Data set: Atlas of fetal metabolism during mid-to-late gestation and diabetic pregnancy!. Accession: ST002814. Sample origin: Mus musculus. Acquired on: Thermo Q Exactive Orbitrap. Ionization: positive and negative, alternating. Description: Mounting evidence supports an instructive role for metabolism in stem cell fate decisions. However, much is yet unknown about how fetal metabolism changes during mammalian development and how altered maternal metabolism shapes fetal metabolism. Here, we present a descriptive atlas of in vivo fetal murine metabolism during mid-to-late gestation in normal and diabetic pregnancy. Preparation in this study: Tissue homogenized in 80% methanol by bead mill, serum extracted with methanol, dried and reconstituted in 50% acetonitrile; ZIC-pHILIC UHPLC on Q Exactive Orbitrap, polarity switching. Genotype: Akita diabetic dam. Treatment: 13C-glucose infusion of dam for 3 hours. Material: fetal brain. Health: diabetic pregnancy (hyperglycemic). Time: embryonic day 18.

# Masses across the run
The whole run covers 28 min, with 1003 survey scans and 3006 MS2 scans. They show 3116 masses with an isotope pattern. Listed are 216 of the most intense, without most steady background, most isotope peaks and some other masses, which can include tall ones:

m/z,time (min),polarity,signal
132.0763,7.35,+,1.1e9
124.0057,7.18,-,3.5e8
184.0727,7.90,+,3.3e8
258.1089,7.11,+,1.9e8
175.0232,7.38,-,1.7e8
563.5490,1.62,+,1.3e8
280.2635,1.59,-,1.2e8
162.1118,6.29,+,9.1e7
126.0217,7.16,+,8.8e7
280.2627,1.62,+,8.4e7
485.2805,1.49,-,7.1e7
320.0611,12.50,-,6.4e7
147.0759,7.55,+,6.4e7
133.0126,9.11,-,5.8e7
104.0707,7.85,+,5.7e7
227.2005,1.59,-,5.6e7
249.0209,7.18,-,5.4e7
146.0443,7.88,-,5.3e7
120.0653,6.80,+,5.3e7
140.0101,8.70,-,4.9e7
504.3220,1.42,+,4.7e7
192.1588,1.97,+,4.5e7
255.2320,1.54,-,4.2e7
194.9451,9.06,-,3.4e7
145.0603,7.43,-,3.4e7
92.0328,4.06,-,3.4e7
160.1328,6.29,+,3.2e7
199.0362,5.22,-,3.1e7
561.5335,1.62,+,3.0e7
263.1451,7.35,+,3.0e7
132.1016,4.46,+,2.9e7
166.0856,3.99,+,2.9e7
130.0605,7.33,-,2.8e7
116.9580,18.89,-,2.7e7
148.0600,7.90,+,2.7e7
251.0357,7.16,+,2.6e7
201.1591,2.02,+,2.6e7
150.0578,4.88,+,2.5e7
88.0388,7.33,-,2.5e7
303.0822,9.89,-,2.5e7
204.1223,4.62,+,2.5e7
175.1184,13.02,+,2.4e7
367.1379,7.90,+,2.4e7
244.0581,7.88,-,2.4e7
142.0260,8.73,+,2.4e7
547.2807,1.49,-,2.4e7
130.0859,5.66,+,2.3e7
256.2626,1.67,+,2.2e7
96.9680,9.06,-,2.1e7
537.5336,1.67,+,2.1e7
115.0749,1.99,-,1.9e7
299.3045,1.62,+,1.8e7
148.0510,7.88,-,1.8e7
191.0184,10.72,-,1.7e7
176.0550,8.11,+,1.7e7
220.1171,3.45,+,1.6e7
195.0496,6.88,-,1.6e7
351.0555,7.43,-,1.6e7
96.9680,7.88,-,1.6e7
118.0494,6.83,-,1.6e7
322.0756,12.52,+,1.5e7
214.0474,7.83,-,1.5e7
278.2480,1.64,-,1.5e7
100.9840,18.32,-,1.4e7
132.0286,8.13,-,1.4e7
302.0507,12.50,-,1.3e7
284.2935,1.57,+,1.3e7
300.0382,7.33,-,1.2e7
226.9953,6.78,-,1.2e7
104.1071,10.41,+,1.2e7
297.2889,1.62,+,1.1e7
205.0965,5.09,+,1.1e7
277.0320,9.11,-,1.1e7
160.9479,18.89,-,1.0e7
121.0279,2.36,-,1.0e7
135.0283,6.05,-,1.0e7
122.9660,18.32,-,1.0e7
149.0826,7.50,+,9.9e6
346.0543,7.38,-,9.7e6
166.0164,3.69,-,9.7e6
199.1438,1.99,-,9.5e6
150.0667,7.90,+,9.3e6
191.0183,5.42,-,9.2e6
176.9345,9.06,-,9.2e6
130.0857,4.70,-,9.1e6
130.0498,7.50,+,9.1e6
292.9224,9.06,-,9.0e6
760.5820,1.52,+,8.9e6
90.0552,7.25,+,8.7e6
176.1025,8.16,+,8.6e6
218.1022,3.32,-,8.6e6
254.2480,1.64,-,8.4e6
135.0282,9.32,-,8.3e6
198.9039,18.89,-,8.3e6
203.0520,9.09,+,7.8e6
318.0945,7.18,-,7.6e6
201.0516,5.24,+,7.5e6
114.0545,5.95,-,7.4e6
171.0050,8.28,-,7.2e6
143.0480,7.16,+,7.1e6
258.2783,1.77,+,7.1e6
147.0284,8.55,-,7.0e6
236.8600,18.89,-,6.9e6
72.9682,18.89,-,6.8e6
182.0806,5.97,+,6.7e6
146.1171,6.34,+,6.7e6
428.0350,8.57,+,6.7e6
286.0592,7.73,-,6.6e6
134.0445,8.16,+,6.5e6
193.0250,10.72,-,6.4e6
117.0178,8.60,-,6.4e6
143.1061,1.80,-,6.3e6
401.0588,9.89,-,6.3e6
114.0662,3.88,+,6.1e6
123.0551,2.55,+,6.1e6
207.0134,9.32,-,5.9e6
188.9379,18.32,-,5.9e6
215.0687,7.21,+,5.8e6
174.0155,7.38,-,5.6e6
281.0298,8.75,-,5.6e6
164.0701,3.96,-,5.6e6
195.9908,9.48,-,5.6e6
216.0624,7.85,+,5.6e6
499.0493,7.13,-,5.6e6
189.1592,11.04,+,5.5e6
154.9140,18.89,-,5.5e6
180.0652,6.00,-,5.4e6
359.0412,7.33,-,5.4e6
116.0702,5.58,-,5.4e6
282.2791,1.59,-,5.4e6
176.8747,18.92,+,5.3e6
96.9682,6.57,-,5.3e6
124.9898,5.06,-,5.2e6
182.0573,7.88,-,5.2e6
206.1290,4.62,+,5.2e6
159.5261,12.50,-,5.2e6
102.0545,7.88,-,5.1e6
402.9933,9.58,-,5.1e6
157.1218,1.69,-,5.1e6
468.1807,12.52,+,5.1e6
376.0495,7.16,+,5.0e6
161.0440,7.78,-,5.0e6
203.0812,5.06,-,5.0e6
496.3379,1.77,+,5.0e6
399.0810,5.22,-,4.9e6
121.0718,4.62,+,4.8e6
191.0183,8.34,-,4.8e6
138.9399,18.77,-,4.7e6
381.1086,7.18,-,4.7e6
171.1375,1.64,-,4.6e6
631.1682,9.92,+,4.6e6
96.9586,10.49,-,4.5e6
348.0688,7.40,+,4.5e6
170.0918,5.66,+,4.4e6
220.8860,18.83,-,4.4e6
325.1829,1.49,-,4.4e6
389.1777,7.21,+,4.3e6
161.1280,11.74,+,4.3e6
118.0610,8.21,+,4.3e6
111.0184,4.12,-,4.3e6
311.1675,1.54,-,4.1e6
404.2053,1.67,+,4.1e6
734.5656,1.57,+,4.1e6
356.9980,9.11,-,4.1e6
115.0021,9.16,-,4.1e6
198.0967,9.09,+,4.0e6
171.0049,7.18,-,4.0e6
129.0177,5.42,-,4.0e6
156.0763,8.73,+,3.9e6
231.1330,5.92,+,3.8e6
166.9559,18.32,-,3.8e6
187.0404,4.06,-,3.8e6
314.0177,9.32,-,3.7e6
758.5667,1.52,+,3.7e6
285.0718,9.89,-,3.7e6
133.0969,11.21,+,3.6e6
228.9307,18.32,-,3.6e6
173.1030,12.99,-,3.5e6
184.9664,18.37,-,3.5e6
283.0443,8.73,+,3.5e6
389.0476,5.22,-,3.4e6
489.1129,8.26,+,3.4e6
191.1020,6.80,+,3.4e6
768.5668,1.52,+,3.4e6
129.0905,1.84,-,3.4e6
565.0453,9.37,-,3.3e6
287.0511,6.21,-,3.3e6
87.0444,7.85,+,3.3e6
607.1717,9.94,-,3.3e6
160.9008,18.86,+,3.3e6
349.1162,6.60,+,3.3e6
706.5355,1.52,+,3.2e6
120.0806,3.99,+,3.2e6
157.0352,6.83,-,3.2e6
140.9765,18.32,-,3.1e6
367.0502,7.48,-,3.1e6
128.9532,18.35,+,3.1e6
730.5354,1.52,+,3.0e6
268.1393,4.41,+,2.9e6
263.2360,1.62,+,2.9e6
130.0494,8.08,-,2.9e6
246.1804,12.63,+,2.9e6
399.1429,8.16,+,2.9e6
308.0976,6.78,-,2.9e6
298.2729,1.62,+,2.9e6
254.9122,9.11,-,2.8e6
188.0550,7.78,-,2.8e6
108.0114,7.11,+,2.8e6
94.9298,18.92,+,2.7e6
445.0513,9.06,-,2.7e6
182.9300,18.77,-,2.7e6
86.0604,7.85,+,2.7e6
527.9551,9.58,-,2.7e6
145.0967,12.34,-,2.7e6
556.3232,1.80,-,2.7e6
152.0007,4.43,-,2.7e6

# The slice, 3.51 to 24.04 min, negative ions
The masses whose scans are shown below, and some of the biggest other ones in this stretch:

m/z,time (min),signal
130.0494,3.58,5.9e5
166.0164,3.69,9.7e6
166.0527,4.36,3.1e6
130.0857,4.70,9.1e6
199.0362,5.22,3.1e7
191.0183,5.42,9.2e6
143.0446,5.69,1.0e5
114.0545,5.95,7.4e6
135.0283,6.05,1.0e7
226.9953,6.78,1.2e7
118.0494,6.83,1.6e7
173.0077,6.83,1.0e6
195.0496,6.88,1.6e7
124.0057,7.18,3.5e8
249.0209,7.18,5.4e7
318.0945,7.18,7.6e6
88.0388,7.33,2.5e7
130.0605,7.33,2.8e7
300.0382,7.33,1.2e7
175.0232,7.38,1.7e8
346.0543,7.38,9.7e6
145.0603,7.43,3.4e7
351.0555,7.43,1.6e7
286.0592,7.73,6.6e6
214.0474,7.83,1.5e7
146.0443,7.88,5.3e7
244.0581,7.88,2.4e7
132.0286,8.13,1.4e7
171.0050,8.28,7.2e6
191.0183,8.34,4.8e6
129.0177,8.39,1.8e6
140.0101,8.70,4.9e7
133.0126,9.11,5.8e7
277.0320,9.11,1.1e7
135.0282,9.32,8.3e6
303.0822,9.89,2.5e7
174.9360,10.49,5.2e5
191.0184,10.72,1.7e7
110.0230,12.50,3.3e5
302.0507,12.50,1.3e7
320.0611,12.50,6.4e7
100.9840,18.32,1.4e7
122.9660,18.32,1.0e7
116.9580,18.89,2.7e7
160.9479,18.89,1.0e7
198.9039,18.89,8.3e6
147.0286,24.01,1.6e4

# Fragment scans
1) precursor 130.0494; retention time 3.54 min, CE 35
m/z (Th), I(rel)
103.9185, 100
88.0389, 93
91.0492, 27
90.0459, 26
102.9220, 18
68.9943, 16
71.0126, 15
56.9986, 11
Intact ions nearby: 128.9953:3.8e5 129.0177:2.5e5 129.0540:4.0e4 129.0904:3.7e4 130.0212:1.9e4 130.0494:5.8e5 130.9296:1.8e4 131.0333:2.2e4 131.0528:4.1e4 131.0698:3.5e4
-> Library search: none. No confident formula. Losses from the precursor: C2H2O to 88.0389. Small ions: 56.9986 C2HO2-.

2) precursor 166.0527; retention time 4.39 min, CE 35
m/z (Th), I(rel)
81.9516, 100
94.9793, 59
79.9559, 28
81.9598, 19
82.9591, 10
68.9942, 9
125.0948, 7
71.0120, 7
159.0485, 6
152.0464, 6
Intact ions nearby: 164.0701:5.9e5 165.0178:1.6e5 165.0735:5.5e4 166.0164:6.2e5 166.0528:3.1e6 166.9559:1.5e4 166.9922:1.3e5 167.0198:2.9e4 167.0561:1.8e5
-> Reads as inorganic or metal-containing ion.

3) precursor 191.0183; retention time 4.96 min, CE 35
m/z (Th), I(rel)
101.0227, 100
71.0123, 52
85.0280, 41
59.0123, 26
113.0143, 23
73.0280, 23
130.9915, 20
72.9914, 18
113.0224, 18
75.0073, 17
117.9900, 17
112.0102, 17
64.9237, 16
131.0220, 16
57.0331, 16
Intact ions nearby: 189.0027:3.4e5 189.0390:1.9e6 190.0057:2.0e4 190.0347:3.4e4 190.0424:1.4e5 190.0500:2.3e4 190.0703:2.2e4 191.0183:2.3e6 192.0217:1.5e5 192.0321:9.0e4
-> Composition C6H7O7-; not identified further. This scan alone may not settle the call. Some main peaks are unassigned, so the spectrum may be mixed.

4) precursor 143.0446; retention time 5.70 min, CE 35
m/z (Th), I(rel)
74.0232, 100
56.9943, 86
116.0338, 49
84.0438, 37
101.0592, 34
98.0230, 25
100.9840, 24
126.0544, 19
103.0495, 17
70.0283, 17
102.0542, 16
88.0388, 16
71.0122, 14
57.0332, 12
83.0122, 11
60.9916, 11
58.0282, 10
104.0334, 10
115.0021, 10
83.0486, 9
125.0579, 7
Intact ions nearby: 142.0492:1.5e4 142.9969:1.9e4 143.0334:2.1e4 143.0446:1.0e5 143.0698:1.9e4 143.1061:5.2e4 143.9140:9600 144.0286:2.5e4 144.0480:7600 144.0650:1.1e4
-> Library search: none. No confident formula. Losses from the precursor: HCN to 116.0338. The spectrum may be mixed.

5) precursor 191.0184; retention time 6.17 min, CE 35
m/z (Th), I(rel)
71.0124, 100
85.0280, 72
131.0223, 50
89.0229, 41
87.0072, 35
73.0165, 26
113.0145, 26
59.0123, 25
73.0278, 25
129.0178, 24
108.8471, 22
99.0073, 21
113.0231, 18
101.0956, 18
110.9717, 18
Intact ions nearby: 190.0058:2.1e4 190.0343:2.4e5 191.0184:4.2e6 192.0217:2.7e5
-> Best ion formula, uncertain: C6H7O7-. This scan alone may not settle the call. Some main peaks are unassigned, so the spectrum may be mixed.

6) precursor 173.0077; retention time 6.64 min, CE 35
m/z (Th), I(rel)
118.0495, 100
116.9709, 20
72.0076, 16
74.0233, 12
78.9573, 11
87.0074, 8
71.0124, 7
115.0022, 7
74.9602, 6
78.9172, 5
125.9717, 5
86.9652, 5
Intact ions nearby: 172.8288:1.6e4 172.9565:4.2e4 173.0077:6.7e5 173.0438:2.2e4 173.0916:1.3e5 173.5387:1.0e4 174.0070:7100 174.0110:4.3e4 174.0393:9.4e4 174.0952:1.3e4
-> Composition C6H5O6-; not identified further. This scan alone may not settle the call. Some main peaks are unassigned, so the spectrum may be mixed.

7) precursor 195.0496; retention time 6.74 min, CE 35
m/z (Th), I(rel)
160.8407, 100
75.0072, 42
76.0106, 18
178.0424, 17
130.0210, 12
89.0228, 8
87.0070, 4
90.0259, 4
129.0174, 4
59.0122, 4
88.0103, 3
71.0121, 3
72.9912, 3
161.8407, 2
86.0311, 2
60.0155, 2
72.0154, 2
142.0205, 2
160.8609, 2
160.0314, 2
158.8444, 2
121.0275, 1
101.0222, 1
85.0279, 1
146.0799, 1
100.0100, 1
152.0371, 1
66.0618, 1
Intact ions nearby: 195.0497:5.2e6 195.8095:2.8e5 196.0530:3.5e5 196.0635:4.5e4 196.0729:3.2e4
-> Composition C6H11O7-; not identified further. Some main peaks are unassigned, so the spectrum may be mixed.

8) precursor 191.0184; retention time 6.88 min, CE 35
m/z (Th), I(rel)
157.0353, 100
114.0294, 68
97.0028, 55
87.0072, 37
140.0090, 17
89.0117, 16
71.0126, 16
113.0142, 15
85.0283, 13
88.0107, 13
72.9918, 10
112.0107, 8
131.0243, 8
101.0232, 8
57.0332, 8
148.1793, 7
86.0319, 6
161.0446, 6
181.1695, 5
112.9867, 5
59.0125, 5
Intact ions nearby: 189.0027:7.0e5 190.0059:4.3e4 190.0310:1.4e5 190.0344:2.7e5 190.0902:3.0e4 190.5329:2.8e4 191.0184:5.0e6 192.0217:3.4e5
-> Composition C6H7O7-; not identified further. This scan alone may not settle the call. Some main peaks are unassigned, so the spectrum may be mixed.

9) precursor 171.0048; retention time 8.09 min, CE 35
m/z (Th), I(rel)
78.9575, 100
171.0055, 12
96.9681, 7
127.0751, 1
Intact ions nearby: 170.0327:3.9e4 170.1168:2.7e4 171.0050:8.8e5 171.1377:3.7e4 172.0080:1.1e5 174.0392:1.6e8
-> Ion C3H8O6P-, likely [M-H]- of C3H9O6P; structure open. Some main peaks are unassigned, so the spectrum may be mixed.

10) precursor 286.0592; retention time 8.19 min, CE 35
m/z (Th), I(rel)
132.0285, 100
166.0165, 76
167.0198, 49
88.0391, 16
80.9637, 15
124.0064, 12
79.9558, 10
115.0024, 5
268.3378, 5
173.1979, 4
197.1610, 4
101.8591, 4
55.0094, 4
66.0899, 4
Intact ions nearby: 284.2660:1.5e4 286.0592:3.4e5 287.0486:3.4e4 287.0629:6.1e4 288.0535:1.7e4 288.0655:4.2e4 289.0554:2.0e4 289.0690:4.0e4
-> Best ion formula, uncertain: C8H16NO8S-. This scan alone may not settle the call.

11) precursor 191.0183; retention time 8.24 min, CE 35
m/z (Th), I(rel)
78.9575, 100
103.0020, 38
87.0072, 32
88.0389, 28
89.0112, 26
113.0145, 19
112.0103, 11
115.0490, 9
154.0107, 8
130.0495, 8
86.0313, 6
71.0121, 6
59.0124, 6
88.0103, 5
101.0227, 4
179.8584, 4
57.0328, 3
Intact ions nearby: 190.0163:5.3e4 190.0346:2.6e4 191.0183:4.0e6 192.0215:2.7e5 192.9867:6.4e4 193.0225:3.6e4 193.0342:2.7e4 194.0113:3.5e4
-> Composition C6H7O7-; not identified further. This scan alone may not settle the call. Some main peaks are unassigned, so the spectrum may be mixed.

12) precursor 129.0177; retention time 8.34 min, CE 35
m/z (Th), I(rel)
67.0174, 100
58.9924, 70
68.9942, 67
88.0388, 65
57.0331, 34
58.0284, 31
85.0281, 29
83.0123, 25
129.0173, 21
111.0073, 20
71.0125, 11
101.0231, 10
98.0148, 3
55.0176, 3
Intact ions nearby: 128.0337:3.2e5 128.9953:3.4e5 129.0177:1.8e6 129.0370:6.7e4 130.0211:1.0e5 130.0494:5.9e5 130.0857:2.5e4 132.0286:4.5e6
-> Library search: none. No confident formula. Losses from the precursor: H2O to 111.0073, CO to 101.0231, CO2 to 85.0281, CH2O2 to 83.0123.

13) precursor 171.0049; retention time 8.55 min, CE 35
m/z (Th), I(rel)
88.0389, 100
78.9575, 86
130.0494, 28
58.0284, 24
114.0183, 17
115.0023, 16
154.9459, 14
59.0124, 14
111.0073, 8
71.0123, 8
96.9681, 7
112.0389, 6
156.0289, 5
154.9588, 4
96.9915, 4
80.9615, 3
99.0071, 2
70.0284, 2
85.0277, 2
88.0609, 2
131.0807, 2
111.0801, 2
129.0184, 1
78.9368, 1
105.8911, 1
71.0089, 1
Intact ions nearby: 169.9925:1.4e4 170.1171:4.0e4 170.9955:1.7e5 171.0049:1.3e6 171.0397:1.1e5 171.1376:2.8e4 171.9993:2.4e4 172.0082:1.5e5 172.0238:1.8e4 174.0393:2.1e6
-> Composition C3H8O6P-; not identified further. This scan alone may not settle the call. Some main peaks are unassigned, so the spectrum may be mixed.

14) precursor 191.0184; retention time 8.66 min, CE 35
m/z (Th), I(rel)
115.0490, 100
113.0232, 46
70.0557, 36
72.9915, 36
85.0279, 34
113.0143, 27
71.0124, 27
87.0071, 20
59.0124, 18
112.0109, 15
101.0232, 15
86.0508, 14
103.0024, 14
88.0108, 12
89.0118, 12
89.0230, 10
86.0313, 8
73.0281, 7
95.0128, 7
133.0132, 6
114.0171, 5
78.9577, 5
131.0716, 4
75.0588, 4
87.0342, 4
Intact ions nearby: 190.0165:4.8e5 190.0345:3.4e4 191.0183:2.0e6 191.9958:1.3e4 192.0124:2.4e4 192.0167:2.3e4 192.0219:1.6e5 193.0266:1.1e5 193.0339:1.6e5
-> Best ion formula, uncertain: C6H7O7-. Some main peaks are unassigned, so the spectrum may be mixed.

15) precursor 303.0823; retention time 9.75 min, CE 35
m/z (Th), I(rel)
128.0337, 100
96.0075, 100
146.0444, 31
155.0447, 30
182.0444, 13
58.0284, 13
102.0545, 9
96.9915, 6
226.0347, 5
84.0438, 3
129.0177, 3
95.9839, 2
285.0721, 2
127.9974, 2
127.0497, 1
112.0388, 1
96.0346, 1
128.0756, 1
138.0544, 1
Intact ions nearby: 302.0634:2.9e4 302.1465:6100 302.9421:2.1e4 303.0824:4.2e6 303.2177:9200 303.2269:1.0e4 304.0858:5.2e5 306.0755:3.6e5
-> Likely spaglumic acid, CC(=O)NC(CC(=O)O)C(=O)NC(CCC(=O)O)C(=O)O or a close isomer (C11H16N2O8, [M-H]-).

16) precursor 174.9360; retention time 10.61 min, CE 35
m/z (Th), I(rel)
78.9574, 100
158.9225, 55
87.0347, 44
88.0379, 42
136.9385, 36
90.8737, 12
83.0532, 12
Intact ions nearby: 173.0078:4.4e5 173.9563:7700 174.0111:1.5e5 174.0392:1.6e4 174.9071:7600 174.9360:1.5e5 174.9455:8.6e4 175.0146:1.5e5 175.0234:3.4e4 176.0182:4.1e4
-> Reads as inorganic or metal-containing ion. The spectrum may be mixed.

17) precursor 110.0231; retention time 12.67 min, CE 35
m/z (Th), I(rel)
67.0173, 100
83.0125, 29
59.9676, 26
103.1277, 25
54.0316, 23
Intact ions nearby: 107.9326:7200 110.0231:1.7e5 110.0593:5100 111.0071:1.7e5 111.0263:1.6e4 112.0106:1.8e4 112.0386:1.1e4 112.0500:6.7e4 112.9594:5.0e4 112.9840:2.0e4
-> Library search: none. No confident formula. Losses from the precursor: HCN to 83.0125, HNCO to 67.0173.

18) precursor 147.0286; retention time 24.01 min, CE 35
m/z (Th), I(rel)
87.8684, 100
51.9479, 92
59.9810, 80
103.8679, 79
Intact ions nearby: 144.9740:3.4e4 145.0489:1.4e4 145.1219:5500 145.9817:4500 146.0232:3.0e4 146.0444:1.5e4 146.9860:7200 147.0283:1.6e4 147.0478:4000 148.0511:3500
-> Reads as inorganic or metal-containing ion.

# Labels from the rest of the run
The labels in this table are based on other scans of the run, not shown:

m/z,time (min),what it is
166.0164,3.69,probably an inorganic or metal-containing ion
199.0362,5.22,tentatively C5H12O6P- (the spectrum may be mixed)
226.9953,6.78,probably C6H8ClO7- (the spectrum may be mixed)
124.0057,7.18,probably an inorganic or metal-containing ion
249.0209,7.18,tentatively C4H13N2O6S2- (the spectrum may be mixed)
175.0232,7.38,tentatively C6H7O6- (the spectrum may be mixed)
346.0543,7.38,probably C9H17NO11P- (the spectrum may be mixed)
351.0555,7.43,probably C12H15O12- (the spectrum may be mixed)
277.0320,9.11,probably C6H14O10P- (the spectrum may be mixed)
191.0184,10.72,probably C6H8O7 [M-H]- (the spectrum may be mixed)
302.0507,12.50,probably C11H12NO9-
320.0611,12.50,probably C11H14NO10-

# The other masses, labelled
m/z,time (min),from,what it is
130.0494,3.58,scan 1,no label
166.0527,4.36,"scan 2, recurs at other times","probably an inorganic or metal-containing ion (perhaps background, or a peak's tail)"
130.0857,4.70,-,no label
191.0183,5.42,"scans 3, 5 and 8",probably C6H7O7- (the spectrum may be mixed)
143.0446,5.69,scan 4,no label
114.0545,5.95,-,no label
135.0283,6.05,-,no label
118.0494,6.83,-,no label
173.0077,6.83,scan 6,probably C6H5O6- (the spectrum may be mixed)
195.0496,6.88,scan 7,probably C6H11O7- (the spectrum may be mixed)
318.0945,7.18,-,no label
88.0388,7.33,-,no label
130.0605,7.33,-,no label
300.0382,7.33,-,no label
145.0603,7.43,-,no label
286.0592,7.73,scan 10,tentatively C8H16NO8S-
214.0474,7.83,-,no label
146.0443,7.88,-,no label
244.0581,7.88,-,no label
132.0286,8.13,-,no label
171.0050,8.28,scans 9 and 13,probably C3H9O6P [M-H]- (the spectrum may be mixed)
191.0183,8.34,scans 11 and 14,probably C6H7O7- (the spectrum may be mixed)
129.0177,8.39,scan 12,no label
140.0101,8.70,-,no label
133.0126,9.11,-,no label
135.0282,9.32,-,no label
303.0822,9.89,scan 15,"likely spaglumic acid or an isomer, C11H16N2O8 [M-H]-"
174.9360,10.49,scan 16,probably an inorganic or metal-containing ion
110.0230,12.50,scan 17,no label
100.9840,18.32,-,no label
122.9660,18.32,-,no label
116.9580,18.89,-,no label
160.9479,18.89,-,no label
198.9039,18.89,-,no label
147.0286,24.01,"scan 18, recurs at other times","probably an inorganic or metal-containing ion (perhaps background, or a peak's tail)"